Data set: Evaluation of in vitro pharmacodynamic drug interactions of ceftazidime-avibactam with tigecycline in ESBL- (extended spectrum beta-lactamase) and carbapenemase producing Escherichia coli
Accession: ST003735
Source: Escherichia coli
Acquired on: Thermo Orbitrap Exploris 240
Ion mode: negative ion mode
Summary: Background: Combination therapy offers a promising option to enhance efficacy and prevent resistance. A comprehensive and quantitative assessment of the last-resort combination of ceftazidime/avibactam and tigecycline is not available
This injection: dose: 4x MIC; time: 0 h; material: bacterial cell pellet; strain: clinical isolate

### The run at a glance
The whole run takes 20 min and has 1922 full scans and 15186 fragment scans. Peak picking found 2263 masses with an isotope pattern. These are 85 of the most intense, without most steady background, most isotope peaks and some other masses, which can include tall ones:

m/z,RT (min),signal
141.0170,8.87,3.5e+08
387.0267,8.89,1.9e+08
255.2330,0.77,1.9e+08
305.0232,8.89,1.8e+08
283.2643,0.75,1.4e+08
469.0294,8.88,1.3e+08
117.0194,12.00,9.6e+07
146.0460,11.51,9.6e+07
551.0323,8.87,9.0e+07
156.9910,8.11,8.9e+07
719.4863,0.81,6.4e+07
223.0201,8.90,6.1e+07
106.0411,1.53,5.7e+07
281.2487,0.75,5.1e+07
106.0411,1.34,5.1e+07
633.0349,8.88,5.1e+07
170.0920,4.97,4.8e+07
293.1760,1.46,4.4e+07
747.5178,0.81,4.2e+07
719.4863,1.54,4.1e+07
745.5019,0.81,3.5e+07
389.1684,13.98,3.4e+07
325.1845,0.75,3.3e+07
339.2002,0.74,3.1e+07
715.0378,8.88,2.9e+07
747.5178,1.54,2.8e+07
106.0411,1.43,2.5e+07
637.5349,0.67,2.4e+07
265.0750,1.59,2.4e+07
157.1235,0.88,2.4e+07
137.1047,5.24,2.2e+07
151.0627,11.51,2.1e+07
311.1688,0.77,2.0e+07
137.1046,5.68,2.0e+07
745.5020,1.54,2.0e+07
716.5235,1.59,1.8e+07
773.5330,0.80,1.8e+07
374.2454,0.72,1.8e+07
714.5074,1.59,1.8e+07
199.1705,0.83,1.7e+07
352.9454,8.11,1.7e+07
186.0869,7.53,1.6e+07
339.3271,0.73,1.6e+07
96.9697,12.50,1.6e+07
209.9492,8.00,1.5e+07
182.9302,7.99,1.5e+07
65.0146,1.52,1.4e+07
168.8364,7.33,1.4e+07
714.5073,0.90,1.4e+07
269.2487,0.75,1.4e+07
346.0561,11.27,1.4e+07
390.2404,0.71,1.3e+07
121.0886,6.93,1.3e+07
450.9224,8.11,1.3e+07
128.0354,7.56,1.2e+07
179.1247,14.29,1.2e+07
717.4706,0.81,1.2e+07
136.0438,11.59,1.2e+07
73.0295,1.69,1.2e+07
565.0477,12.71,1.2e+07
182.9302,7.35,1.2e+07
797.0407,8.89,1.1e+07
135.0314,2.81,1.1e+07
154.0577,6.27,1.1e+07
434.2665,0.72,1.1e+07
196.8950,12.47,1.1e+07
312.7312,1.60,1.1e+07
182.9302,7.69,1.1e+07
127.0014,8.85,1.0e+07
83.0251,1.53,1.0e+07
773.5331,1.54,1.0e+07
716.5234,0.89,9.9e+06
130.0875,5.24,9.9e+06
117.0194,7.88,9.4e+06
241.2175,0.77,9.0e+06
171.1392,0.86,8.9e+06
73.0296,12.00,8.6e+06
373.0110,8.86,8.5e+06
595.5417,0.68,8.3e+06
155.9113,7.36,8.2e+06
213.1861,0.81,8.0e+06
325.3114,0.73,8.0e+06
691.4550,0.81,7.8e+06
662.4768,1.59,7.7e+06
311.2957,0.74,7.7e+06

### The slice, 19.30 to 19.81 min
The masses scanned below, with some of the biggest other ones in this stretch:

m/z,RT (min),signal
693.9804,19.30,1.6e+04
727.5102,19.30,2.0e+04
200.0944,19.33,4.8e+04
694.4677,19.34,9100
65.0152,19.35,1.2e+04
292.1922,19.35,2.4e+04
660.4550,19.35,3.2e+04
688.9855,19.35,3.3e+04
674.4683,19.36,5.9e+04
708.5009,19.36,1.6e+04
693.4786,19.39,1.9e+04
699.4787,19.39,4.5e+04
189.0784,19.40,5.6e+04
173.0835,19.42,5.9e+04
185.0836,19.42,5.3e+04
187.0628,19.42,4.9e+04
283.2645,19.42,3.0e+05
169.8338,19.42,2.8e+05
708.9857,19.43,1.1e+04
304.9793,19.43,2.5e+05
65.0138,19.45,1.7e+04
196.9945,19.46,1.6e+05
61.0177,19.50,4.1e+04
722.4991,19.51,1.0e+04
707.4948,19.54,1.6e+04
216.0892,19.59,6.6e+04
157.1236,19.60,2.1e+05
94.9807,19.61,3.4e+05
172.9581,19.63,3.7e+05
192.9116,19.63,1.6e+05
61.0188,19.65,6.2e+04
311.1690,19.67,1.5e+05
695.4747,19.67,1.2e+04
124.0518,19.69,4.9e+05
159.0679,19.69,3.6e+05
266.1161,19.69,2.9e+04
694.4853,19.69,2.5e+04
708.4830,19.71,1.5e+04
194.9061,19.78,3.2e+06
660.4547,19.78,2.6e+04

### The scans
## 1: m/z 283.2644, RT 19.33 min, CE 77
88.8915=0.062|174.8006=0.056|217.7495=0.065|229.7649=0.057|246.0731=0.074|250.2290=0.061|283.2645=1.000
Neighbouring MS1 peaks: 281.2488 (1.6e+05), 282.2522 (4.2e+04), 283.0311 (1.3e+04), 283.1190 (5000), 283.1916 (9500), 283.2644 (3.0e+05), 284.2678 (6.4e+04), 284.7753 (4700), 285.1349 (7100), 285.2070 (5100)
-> Best ion formula, uncertain: C18H35O2-.

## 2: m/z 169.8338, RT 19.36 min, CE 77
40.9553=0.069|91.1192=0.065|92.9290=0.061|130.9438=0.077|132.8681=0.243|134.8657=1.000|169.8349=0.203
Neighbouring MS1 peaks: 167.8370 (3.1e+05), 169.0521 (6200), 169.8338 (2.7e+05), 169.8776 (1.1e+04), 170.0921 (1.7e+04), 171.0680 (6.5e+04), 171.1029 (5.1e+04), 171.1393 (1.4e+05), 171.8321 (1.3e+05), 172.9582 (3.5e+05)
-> Likely inorganic or metal-containing ion. This scan alone may not settle the call.

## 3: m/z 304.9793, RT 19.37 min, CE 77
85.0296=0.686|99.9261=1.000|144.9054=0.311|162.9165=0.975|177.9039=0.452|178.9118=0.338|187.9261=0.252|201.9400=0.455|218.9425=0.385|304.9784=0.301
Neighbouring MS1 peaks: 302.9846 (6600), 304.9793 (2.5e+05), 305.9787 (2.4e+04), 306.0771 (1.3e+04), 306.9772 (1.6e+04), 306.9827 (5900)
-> Likely inorganic or metal-containing ion.

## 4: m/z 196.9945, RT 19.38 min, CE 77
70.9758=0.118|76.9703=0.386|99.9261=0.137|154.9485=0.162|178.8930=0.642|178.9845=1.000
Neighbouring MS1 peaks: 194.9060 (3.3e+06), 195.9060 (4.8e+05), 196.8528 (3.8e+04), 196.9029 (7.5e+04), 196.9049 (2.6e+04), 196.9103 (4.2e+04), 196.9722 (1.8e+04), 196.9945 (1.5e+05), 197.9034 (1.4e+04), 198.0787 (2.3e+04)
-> Likely inorganic or metal-containing ion. The spectrum may be mixed.

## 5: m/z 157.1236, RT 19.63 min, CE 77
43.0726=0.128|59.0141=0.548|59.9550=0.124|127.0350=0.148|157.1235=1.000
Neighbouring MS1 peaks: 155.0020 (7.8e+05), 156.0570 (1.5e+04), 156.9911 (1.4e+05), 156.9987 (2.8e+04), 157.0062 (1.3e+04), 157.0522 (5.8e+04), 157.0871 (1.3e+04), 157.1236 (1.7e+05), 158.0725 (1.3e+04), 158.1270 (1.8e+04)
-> C9H17O2-; most likely C9H18O2 as [M-H]-. No structure assigned. The spectrum may be mixed.
Peaks: m/z 157.1235 C9H17O2- precursor; m/z 59.0141 C2H3O2- (loss of C7H14)
Chance of each structure for C9H18O2 [M-H]-: Heptyl acetate, CCCCCCCOC(C)=O: 28%; none of these: 72%

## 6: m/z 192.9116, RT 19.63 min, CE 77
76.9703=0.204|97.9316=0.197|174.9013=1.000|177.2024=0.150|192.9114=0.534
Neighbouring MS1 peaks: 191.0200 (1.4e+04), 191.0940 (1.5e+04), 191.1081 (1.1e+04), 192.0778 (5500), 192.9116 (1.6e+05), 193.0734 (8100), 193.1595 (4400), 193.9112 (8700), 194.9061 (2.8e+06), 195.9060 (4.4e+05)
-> Likely inorganic or metal-containing ion. This scan alone may not settle the call.

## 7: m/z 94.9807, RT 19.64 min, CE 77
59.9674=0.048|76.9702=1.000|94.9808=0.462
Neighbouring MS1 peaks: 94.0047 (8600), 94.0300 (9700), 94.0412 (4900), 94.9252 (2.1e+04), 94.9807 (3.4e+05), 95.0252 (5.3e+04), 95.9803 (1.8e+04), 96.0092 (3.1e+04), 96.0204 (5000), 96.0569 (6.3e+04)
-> Composition CH3O3S-; not identified further. This scan alone may not settle the call.
Peaks: m/z 94.9808 CH3O3S- precursor; m/z 76.9702 CHO2S- (loss of H2O)
Chance of each structure for CH4O3S [M-H]-: Methanesulfonic acid, CS(=O)(=O)O: 15%; C=S(=O)(O)O: 3%; none of these: 82%

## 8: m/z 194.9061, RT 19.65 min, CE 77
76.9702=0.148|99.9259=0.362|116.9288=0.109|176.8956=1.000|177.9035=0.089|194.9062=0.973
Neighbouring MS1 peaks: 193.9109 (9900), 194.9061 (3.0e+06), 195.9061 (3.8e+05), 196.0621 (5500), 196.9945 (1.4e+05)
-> Likely inorganic or metal-containing ion.

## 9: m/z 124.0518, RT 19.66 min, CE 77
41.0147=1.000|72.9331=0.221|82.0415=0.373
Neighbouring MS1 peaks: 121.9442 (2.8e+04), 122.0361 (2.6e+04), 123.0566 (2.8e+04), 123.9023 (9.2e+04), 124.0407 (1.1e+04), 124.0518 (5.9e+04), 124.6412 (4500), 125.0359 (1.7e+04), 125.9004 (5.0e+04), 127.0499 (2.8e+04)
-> C5H6N3O-; most likely C5H7N3O as [M-H]-. No structure assigned. The spectrum may be mixed.
Peaks: m/z 82.0415 C3H4N3- (loss of C2H2O)
Chance of each structure for C5H7N3O [M-H]-: 1-(triazol-1-yl)propan-2-one, CC(=O)Cn1ccnn1: 6%; N-(1H-pyrazol-3-yl)acetamide, CC(=O)Nc1cc[nH]n1: 4%; none of these: 90%

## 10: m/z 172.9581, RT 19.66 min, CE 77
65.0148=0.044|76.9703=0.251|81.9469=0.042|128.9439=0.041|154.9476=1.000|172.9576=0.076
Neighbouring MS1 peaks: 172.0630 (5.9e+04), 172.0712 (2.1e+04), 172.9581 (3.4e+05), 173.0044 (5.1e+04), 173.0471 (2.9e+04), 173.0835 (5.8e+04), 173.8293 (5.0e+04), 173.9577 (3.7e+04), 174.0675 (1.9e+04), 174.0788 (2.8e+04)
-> Likely inorganic or metal-containing ion. This scan alone may not settle the call.

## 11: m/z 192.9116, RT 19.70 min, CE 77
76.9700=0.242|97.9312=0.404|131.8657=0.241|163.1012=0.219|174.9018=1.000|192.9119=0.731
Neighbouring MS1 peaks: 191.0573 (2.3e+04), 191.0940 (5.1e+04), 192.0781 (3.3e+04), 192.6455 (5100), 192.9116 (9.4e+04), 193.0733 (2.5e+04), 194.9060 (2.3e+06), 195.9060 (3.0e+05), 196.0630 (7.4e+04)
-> Likely inorganic or metal-containing ion.

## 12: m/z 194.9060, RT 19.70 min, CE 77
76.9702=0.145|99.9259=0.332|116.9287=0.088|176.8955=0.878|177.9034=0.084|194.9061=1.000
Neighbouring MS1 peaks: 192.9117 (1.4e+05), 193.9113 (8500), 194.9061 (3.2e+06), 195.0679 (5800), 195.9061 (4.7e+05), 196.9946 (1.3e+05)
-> Likely inorganic or metal-containing ion.

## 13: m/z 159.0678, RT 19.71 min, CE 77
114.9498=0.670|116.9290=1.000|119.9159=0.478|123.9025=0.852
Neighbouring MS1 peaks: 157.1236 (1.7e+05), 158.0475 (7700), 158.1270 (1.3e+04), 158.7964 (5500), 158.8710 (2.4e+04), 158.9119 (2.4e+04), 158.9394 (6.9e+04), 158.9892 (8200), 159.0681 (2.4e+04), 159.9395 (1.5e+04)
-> Composition C8H7N4-; not identified further. This scan alone may not settle the call. Much of the strong signal is not assigned to this ion. The spectrum may be mixed.

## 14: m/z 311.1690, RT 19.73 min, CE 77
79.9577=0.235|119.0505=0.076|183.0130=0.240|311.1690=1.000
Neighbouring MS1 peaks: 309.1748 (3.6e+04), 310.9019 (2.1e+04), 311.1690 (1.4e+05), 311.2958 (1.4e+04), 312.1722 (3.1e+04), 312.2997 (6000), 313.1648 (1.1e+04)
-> C17H27O3S-; most likely C17H28O3S as [M-H]-. No structure assigned.
Peaks: m/z 311.1690 C17H27O3S- precursor; m/z 183.0130 C8H7O3S- (loss of C9H20); m/z 119.0505 C8H7O- (loss of C9H20O2S)
Chance of each structure for C17H28O3S [M-H]-: 4-undecan-3-ylbenzenesulfonic acid, CCCCCCCCC(CC)c1ccc(S(=O)(=O)O)cc1: 10%; C11-LAS, CCCCCCC(CCCC)c1ccc(S(=O)(=O)O)cc1: 7%; 4-undecan-6-ylbenzenesulfonic acid, CCCCCC(CCCCC)c1ccc(S(=O)(=O)O)cc1: 5%; 4-undecan-2-ylbenzenesulfonic acid, CCCCCCCCCC(C)c1ccc(S(=O)(=O)O)cc1: 4%; none of these: 74%

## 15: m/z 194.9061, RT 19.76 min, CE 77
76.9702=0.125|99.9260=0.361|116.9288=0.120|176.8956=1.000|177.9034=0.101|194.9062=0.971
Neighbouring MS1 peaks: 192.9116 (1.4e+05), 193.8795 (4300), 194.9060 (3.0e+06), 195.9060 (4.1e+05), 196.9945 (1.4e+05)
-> Likely inorganic or metal-containing ion.

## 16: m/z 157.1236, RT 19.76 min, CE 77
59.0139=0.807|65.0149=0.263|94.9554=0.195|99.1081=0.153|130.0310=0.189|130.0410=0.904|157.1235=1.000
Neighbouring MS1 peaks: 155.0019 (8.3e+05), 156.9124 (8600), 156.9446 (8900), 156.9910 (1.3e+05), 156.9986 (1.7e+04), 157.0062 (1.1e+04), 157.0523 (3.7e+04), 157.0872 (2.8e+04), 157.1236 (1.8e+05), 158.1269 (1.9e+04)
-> C9H17O2-; most likely C9H18O2 as [M-H]-. No structure assigned. The spectrum may be mixed.

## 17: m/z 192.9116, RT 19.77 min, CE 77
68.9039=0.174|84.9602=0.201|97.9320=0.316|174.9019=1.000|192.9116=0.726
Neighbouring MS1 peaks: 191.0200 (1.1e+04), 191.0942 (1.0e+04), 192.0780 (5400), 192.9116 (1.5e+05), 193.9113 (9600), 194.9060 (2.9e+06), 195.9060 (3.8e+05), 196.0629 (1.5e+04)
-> Likely inorganic or metal-containing ion.

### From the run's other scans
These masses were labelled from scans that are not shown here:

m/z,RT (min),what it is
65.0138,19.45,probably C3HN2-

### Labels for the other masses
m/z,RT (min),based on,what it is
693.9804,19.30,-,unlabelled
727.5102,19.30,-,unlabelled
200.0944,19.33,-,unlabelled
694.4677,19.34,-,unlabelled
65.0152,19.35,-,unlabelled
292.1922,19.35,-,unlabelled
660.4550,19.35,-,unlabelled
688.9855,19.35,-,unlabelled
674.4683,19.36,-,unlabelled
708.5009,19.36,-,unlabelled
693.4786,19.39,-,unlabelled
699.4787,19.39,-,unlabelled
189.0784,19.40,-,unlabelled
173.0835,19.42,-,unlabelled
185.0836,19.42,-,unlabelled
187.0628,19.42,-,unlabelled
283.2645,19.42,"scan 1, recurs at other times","tentatively C18H35O2- (perhaps background, or a peak's tail)"
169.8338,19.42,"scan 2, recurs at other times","probably an inorganic or metal-containing ion (perhaps background, or a peak's tail)"
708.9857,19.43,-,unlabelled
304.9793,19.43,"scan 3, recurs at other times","probably an inorganic or metal-containing ion (perhaps background, or a peak's tail)"
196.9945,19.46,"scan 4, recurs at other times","probably an inorganic or metal-containing ion (perhaps background, or a peak's tail)"
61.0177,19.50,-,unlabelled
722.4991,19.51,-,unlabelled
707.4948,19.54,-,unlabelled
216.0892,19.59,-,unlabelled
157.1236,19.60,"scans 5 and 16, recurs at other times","probably C9H18O2 [M-H]- (the spectrum may be mixed) (perhaps background, or a peak's tail)"
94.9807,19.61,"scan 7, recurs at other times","probably CH3O3S- (perhaps background, or a peak's tail)"
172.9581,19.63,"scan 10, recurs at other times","probably an inorganic or metal-containing ion (perhaps background, or a peak's tail)"
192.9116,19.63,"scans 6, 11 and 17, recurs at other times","probably an inorganic or metal-containing ion (perhaps background, or a peak's tail)"
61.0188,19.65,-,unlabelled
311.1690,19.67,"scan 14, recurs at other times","probably C17H28O3S [M-H]- (perhaps background, or a peak's tail)"
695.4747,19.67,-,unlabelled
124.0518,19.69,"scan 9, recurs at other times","probably C5H7N3O [M-H]- (the spectrum may be mixed) (perhaps background, or a peak's tail)"
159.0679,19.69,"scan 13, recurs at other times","probably C8H7N4- (the spectrum may be mixed) (perhaps background, or a peak's tail)"
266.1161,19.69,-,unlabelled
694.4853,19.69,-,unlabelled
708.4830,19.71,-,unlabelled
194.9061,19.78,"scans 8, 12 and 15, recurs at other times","probably an inorganic or metal-containing ion (perhaps background, or a peak's tail)"
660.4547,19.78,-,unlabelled